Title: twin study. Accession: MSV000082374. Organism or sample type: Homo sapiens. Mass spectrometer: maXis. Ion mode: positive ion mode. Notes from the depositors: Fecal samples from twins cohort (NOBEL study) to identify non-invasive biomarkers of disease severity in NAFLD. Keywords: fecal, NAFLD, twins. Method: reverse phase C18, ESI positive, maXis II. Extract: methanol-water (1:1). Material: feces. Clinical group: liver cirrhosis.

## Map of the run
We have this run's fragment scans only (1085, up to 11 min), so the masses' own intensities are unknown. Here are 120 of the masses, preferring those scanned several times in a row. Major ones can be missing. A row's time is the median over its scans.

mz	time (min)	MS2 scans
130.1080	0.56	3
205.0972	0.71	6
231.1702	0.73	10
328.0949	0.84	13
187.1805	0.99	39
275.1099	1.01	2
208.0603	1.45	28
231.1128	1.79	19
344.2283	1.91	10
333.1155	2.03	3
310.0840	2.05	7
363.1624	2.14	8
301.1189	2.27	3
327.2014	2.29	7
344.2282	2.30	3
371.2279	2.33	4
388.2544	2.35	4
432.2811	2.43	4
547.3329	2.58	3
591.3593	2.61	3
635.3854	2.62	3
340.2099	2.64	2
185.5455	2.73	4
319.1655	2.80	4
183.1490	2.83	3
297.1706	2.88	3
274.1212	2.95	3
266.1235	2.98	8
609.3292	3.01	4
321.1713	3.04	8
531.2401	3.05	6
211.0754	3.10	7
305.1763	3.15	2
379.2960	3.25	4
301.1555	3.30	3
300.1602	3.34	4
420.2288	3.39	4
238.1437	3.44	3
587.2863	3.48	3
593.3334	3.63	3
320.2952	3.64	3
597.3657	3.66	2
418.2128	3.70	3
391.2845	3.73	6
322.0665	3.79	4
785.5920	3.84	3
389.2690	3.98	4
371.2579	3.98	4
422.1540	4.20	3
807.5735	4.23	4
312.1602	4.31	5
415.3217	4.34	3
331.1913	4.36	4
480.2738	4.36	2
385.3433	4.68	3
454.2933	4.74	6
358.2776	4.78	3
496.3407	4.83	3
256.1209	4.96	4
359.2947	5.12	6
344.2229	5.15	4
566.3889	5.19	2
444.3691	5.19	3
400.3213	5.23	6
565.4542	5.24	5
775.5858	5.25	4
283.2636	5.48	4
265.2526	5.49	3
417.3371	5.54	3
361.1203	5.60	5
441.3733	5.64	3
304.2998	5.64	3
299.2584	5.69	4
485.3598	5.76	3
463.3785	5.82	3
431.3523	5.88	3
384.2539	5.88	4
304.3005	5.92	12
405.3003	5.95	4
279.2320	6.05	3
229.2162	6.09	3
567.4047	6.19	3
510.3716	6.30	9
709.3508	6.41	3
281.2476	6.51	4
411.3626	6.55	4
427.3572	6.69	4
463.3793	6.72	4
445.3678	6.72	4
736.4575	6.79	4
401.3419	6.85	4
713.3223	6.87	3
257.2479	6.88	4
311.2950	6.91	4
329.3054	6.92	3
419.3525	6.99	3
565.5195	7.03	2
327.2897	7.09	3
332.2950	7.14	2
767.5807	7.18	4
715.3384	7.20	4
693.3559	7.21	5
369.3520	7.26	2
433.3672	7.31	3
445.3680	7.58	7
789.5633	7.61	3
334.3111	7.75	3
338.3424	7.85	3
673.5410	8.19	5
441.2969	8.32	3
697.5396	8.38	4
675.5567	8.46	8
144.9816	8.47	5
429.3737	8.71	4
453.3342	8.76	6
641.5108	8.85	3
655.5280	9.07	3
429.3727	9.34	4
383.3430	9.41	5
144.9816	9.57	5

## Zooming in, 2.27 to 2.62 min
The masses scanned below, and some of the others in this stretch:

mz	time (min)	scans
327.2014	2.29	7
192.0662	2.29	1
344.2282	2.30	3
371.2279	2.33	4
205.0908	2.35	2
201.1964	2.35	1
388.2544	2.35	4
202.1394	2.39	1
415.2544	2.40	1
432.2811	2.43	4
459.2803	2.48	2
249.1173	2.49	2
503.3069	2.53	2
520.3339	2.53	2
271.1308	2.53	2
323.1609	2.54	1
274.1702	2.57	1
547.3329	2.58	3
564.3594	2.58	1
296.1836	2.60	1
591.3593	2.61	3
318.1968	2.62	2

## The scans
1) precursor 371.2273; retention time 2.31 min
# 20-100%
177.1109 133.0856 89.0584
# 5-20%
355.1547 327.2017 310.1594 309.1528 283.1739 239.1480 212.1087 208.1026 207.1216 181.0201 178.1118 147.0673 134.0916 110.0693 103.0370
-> Best ion formula, uncertain: C16H35O9+.
Assigned peaks: 89.0584 C4H9O2+; 133.0856 C6H13O3+; 177.1109 C8H17O4+; 207.1216 C9H19O5+; 239.1480 C10H23O6+; 283.1739 C12H27O7+ loss of C4H8O2; 309.1528 C13H25O8+

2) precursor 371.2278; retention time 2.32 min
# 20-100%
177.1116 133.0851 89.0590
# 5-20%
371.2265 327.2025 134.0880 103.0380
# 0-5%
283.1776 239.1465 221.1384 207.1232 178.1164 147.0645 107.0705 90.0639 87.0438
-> Composition C16H35O9+; not identified further.
Assigned peaks: 89.0590 C4H9O2+; 103.0380 C4H7O3+; 133.0851 C6H13O3+; 177.1116 C8H17O4+; 221.1384 C10H21O5+; 371.2265 C16H35O9+ (precursor)

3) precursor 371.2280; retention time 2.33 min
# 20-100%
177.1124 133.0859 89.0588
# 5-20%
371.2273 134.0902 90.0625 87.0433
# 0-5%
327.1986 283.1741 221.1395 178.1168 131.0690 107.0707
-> [M+H]+ of C16H34O9: Octaethylene glycol, OCCOCCOCCOCCOCCOCCOCCOCCO.
Assigned peaks: 87.0433 C4H7O2+; 89.0588 C4H9O2+; 133.0859 C6H13O3+; 327.1986 C14H31O8+ loss of C2H4O; 371.2273 C16H35O9+ (precursor)
Possible structures for C16H34O9 [M+H]+ (probability): Octaethylene glycol, OCCOCCOCCOCCOCCOCCOCCOCCO: 92%; something else: 8%

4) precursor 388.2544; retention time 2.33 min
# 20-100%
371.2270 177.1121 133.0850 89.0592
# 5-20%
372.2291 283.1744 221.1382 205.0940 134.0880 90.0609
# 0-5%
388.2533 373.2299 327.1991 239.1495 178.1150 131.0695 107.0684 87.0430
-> Appears at about the same time as scan 3, and the two masses fit one molecule, C16H34O9, as [M+H]+ there and [M+NH4]+ here. [M+NH4]+ of C16H34O9: Octaethylene glycol, OCCOCCOCCOCCOCCOCCOCCOCCO.
Assigned peaks: 87.0430 C4H7O2+; 89.0592 C4H9O2+; 131.0695 C6H11O3+; 133.0850 C6H13O3+; 177.1121 C8H17O4+; 283.1744 C12H27O7+; 327.1991 C14H31O8+ loss of C2H7NO; 371.2270 C16H35O9+ loss of NH3; 388.2533 C16H38NO9+ (precursor)
Possible structures for C16H34O9 [M+NH4]+ (probability): Octaethylene glycol, OCCOCCOCCOCCOCCOCCOCCOCCO: 90%; something else: 10%

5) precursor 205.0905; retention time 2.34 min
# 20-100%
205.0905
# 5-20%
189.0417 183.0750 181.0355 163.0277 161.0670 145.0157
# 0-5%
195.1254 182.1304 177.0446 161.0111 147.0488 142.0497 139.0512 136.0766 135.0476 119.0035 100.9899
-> No formula scored well. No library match.

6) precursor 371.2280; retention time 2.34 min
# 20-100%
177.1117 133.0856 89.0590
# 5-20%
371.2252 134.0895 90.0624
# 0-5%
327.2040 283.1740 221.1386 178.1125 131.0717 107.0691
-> Composition C16H35O9+; not identified further. Likely class: Organooxygen compounds.
Assigned peaks: 89.0590 C4H9O2+; 133.0856 C6H13O3+; 177.1117 C8H17O4+; 371.2252 C16H35O9+ (precursor)

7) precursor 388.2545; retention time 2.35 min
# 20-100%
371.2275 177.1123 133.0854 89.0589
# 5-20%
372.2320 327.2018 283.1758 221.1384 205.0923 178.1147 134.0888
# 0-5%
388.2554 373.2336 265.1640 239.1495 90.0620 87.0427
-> Appears at about the same time as scan 3, and together they fit one molecule, C16H34O9, as [M+H]+ there and [M+NH4]+ here. [M+NH4]+ of C16H34O9: Octaethylene glycol, OCCOCCOCCOCCOCCOCCOCCOCCO.
Assigned peaks: 89.0589 C4H9O2+; 133.0854 C6H13O3+; 371.2275 C16H35O9+ loss of NH3; 388.2554 C16H38NO9+ (precursor)
Possible structures for C16H34O9 [M+NH4]+ (probability): Octaethylene glycol, OCCOCCOCCOCCOCCOCCOCCOCCO: 90%; something else: 10%

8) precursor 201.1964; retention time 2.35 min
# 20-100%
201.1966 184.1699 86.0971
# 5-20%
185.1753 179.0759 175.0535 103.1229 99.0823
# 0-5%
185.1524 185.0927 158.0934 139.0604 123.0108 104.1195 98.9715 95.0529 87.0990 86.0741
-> Likely formula C11H24N2O ([M+H]+, ion C11H25N2O+).

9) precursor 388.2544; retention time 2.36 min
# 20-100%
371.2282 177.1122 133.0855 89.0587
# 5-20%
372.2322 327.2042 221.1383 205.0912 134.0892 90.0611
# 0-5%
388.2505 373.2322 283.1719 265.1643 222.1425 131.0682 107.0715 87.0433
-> Elutes with scan 3, and together they fit one molecule, C16H34O9, as [M+H]+ there and [M+NH4]+ here. [M+NH4]+ of C16H34O9, probably Octaethylene glycol, OCCOCCOCCOCCOCCOCCOCCOCCO. A better scan would help confirm this.
Assigned peaks: 89.0587 C4H9O2+; 133.0855 C6H13O3+; 177.1122 C8H17O4+; 388.2505 C16H38NO9+ (precursor)
Possible structures for C16H34O9 [M+NH4]+ (probability): Octaethylene glycol, OCCOCCOCCOCCOCCOCCOCCOCCO: 76%; something else: 24%

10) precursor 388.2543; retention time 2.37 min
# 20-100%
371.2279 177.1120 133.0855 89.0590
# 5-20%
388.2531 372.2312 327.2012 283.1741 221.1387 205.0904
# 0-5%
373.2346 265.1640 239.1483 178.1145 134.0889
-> Appears at about the same time as scan 3, and together they fit one molecule, C16H34O9, as [M+H]+ there and [M+NH4]+ here. So this ion is probably C16H38NO9+.
Assigned peaks: 89.0590 C4H9O2+; 133.0855 C6H13O3+; 177.1120 C8H17O4+; 283.1741 C12H27O7+; 327.2012 C14H31O8+ loss of C2H7NO; 388.2531 C16H38NO9+ (precursor)

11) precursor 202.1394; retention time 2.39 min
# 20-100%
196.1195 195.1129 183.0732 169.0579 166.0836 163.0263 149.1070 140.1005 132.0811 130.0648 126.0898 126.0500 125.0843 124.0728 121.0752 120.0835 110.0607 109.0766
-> No formula scored well. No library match.

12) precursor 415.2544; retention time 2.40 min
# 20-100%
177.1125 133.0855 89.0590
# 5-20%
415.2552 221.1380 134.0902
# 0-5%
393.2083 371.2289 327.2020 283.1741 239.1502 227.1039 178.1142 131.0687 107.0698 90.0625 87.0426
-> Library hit: Nonaethylene glycol; C18H38O10; [M+H]+; OCCOCCOCCOCCOCCOCCOCCOCCOCCO.
Assigned peaks: 87.0426 C4H7O2+; 89.0590 C4H9O2+; 107.0698 C4H11O3+; 131.0687 C6H11O3+; 133.0855 C6H13O3+; 221.1380 C10H21O5+; 283.1741 C12H27O7+; 415.2552 C18H39O10+ (precursor)

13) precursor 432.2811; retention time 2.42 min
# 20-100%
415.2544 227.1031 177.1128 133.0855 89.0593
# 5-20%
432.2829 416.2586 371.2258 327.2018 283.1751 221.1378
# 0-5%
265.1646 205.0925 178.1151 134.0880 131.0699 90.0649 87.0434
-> Comes out with scan 12, and the two masses fit one molecule, C18H38O10, as [M+H]+ there and [M+NH4]+ here. [M+NH4]+ of C18H38O10, probably Nonaethylene glycol, OCCOCCOCCOCCOCCOCCOCCOCCOCCO.
Assigned peaks: 89.0593 C4H9O2+; 133.0855 C6H13O3+; 221.1378 C10H21O5+; 283.1751 C12H27O7+; 371.2258 C16H35O9+ loss of C2H7NO; 432.2829 C18H42NO10+ (precursor)
Possible structures for C18H38O10 [M+NH4]+ (probability): Nonaethylene glycol, OCCOCCOCCOCCOCCOCCOCCOCCOCCO: 86%; something else: 14%

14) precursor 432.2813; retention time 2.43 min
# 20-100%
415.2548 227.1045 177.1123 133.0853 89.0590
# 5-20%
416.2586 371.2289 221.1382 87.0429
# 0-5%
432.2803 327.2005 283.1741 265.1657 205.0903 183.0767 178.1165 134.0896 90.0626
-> Elutes with scan 12, and the two masses fit one molecule, C18H38O10, as [M+H]+ there and [M+NH4]+ here. [M+NH4]+ of C18H38O10, probably Nonaethylene glycol, OCCOCCOCCOCCOCCOCCOCCOCCOCCO.
Assigned peaks: 87.0429 C4H7O2+; 89.0590 C4H9O2+; 133.0853 C6H13O3+; 221.1382 C10H21O5+; 227.1045 C15H15O2+; 327.2005 C14H31O8+; 432.2803 C18H42NO10+ (precursor)
Possible structures for C18H38O10 [M+NH4]+ (probability): Nonaethylene glycol, OCCOCCOCCOCCOCCOCCOCCOCCOCCO: 85%; something else: 15%

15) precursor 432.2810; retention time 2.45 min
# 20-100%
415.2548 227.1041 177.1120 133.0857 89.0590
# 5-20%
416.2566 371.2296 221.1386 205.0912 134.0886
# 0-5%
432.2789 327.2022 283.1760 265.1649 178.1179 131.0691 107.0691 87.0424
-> Elutes with scan 12, and together they fit one molecule, C18H38O10, as [M+H]+ there and [M+NH4]+ here. Tentatively Nonaethylene glycol, OCCOCCOCCOCCOCCOCCOCCOCCOCCO (C18H38O10, [M+NH4]+). This ion alone may not settle the call.
Assigned peaks: 89.0590 C4H9O2+; 131.0691 C6H11O3+; 133.0857 C6H13O3+; 177.1120 C8H17O4+; 432.2789 C18H42NO10+ (precursor)

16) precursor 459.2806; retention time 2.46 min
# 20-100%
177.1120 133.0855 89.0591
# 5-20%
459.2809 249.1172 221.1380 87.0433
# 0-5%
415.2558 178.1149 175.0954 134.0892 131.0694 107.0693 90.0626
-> Formula C20H42O11, ion [M+H]+. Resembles decaethylene glycol (C(COCCOCCOCCOCCOCCOCCOCCOCCO)OCCO) but not peak for peak; possibly an isomer.
Assigned peaks: 87.0433 C4H7O2+; 89.0591 C4H9O2+; 107.0693 C4H11O3+; 131.0694 C6H11O3+; 133.0855 C6H13O3+; 175.0954 C8H15O4+; 177.1120 C8H17O4+; 221.1380 C10H21O5+; 459.2809 C20H43O11+ (precursor)

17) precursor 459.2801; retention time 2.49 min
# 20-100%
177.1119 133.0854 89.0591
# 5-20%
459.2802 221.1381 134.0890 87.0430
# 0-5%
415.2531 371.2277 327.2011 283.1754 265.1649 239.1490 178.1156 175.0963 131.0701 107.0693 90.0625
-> Neutral formula C20H42O11 ([M+H]+); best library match decaethylene glycol, SMILES OCCOCCOCCOCCOCCOCCOCCOCCOCCOCCO.
Assigned peaks: 87.0430 C4H7O2+; 89.0591 C4H9O2+; 107.0693 C4H11O3+; 131.0701 C6H11O3+; 133.0854 C6H13O3+; 175.0963 C8H15O4+; 177.1119 C8H17O4+; 221.1381 C10H21O5+; 327.2011 C14H31O8+; 415.2531 C18H39O10+ loss of C2H4O; 459.2802 C20H43O11+ (precursor)

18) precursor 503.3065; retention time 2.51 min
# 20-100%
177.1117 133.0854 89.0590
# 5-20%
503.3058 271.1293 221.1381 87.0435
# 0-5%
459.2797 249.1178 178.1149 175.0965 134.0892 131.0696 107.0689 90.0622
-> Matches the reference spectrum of undecaethylene glycol. Formula C22H46O12, ion [M+H]+, structure OCCOCCOCCOCCOCCOCCOCCOCCOCCOCCOCCO.
Assigned peaks: 87.0435 C4H7O2+; 89.0590 C4H9O2+; 107.0689 C4H11O3+; 131.0696 C6H11O3+; 133.0854 C6H13O3+; 175.0965 C8H15O4+; 177.1117 C8H17O4+; 221.1381 C10H21O5+; 503.3058 C22H47O12+ (precursor)

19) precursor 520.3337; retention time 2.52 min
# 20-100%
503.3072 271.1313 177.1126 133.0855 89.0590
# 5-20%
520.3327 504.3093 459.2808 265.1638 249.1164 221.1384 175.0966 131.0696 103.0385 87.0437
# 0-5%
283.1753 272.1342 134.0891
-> Comes out with scan 18, and the two masses fit one molecule, C22H46O12, as [M+H]+ there and [M+NH4]+ here. [M+NH4]+ of C22H46O12, probably undecaethylene glycol, OCCOCCOCCOCCOCCOCCOCCOCCOCCOCCOCCO. Likely class: Organooxygen compounds.
Assigned peaks: 87.0437 C4H7O2+; 89.0590 C4H9O2+; 103.0385 C4H7O3+; 131.0696 C6H11O3+; 133.0855 C6H13O3+; 221.1384 C10H21O5+; 265.1638 C12H25O6+; 271.1313 C17H19O3+; 520.3327 C22H50NO12+ (precursor)
Possible structures for C22H46O12 [M+NH4]+ (probability): undecaethylene glycol, OCCOCCOCCOCCOCCOCCOCCOCCOCCOCCOCCO: 83%; something else: 17%

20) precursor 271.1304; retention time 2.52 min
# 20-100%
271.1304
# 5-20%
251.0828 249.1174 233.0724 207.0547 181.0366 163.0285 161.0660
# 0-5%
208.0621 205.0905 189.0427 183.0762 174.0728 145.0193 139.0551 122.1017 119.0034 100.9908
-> Reads as calcium adduct ion (CaC9H24N2O3Na+).

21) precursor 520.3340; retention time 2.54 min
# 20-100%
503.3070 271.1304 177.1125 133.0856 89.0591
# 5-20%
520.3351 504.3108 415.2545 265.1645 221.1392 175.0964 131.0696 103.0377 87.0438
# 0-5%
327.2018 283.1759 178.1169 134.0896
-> Comes out with scan 18, and the two masses fit one molecule, C22H46O12, as [M+H]+ there and [M+NH4]+ here. [M+NH4]+ of C22H46O12, probably undecaethylene glycol, OCCOCCOCCOCCOCCOCCOCCOCCOCCOCCOCCO.
Assigned peaks: 87.0438 C4H7O2+; 89.0591 C4H9O2+; 103.0377 C4H7O3+; 131.0696 C6H11O3+; 133.0856 C6H13O3+; 175.0964 C8H15O4+; 221.1392 C13H19NO2+•; 265.1645 C12H25O6+; 271.1304 C17H19O3+; 520.3351 C22H50NO12+ (precursor)
Possible structures for C22H46O12 [M+NH4]+ (probability): undecaethylene glycol, OCCOCCOCCOCCOCCOCCOCCOCCOCCOCCOCCO: 83%; something else: 17%

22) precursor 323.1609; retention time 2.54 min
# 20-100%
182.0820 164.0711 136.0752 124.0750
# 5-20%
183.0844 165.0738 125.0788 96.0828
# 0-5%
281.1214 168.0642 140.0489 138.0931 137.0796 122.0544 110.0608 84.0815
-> Best ion formula, uncertain: C16H23N2O5+. A better scan would help confirm this.

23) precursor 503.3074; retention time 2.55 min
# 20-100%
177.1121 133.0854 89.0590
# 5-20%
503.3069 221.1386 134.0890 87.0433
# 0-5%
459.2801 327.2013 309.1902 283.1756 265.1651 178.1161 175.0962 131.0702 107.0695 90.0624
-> undecaethylene glycol, C22H46O12, [M+H]+, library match (level 2). SMILES OCCOCCOCCOCCOCCOCCOCCOCCOCCOCCOCCO.
Assigned peaks: 87.0433 C4H7O2+; 89.0590 C4H9O2+; 107.0695 C4H11O3+; 131.0702 C6H11O3+; 133.0854 C6H13O3+; 175.0962 C8H15O4+; 177.1121 C8H17O4+; 327.2013 C14H31O8+; 503.3069 C22H47O12+ (precursor)

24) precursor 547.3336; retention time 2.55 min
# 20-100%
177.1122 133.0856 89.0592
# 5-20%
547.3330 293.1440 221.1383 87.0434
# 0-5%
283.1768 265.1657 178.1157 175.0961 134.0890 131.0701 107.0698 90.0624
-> [M+H]+ of C24H50O13, probably dodecaethylene glycol, OCCOCCOCCOCCOCCOCCOCCOCCOCCOCCOCCOCCO.
Assigned peaks: 87.0434 C4H7O2+; 89.0592 C4H9O2+; 131.0701 C6H11O3+; 133.0856 C6H13O3+; 175.0961 C8H15O4+; 177.1122 C8H17O4+; 221.1383 C10H21O5+; 547.3330 C24H51O13+ (precursor)
Possible structures for C24H50O13 [M+H]+ (probability): dodecaethylene glycol, OCCOCCOCCOCCOCCOCCOCCOCCOCCOCCOCCOCCO: 70%; something else: 30%

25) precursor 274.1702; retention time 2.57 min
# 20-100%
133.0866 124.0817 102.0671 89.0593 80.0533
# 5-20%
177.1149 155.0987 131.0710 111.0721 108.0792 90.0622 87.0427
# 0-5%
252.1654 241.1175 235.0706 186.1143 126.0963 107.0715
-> No formula scored well. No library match.

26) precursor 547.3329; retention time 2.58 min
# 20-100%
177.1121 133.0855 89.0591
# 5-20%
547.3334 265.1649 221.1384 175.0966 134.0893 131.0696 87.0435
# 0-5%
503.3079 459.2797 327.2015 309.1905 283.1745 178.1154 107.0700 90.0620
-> [M+H]+ of C24H50O13, probably dodecaethylene glycol, OCCOCCOCCOCCOCCOCCOCCOCCOCCOCCOCCOCCO.
Assigned peaks: 87.0435 C4H7O2+; 89.0591 C4H9O2+; 131.0696 C6H11O3+; 133.0855 C6H13O3+; 175.0966 C8H15O4+; 177.1121 C8H17O4+; 221.1384 C10H21O5+; 547.3334 C24H51O13+ (precursor)
Possible structures for C24H50O13 [M+H]+ (probability): dodecaethylene glycol, OCCOCCOCCOCCOCCOCCOCCOCCOCCOCCOCCOCCO: 71%; something else: 29%

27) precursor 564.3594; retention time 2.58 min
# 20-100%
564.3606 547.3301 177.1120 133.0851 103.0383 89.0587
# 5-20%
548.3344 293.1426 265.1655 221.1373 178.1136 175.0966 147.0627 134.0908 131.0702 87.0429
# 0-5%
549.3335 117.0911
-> Elutes with scan 24, and together they fit one molecule, C24H50O13, as [M+H]+ there and [M+NH4]+ here. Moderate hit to dodecaethylene glycol, OCCOCCOCCOCCOCCOCCOCCOCCOCCOCCOCCOCCO; C24H50O13 as [M+NH4]+. The formula is firmer than the structure.
Assigned peaks: 87.0429 C4H7O2+; 89.0587 C4H9O2+; 117.0911 C6H13O2+; 131.0702 C6H11O3+; 133.0851 C6H13O3+; 175.0966 C8H15O4+; 177.1120 C8H17O4+; 221.1373 C10H21O5+; 547.3301 C24H51O13+ loss of NH3; 564.3606 C24H54NO13+ (precursor)

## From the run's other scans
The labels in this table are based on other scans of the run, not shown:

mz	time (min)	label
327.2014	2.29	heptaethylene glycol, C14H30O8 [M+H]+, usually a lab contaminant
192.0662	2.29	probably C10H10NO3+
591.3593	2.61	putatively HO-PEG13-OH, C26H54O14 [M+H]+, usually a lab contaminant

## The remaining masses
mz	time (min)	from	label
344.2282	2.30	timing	probably [M+NH4]+ of the molecule that gives 327.2014 (heptaethylene glycol), usually a lab contaminant
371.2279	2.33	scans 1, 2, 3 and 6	Octaethylene glycol, C16H34O9 [M+H]+, usually a lab contaminant
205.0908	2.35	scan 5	not assigned
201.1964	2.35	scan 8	probably C11H24N2O [M+H]+
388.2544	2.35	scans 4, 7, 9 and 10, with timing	probably [M+NH4]+ of the molecule that gives 371.2279 (Octaethylene glycol), usually a lab contaminant
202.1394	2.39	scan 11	not assigned
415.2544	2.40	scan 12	putatively Nonaethylene glycol, C18H38O10 [M+H]+, usually a lab contaminant
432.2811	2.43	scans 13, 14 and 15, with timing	probably [M+NH4]+ of the molecule that gives 415.2544 (putatively Nonaethylene glycol), usually a lab contaminant
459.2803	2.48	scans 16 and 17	putatively decaethylene glycol, C20H42O11 [M+H]+, usually a lab contaminant
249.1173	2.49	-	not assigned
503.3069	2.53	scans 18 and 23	putatively undecaethylene glycol, C22H46O12 [M+H]+, usually a lab contaminant
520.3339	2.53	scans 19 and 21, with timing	probably [M+NH4]+ of the molecule that gives 503.3069 (putatively undecaethylene glycol), usually a lab contaminant
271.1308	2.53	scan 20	probably a calcium adduct ion
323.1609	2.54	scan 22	tentatively C16H23N2O5+
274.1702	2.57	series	likely a PEG-type polymer or detergent, in a series with steps of C2H4O
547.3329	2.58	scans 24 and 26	likely dodecaethylene glycol, C24H50O13 [M+H]+, usually a lab contaminant
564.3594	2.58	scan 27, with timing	probably [M+NH4]+ of the molecule that gives 547.3329 (likely dodecaethylene glycol), usually a lab contaminant
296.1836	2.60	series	likely a PEG-type polymer or detergent, in a series with steps of C2H4O
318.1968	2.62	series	likely a PEG-type polymer or detergent, in a series with steps of C2H4O

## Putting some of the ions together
- At 2.29 min, 2 masses probably come from one molecule, heptaethylene glycol (C14H30O8), usually a lab contaminant: 327.2014 [M+H]+ and 344.2282 [M+NH4]+.
- At 2.33 min, 2 masses probably come from one molecule, Octaethylene glycol (C16H34O9), usually a lab contaminant: 371.2279 [M+H]+ and 388.2544 [M+NH4]+.
- At 2.40 min, 2 masses probably come from one molecule, putatively Nonaethylene glycol (C18H38O10), usually a lab contaminant: 415.2544 [M+H]+ and 432.2811 [M+NH4]+.
- At 2.53 min, 2 masses probably come from one molecule, putatively undecaethylene glycol (C22H46O12), usually a lab contaminant: 503.3069 [M+H]+ and 520.3339 [M+NH4]+.
- At 2.58 min, 2 masses probably come from one molecule, likely dodecaethylene glycol (C24H50O13), usually a lab contaminant: 547.3329 [M+H]+ and 564.3594 [M+NH4]+.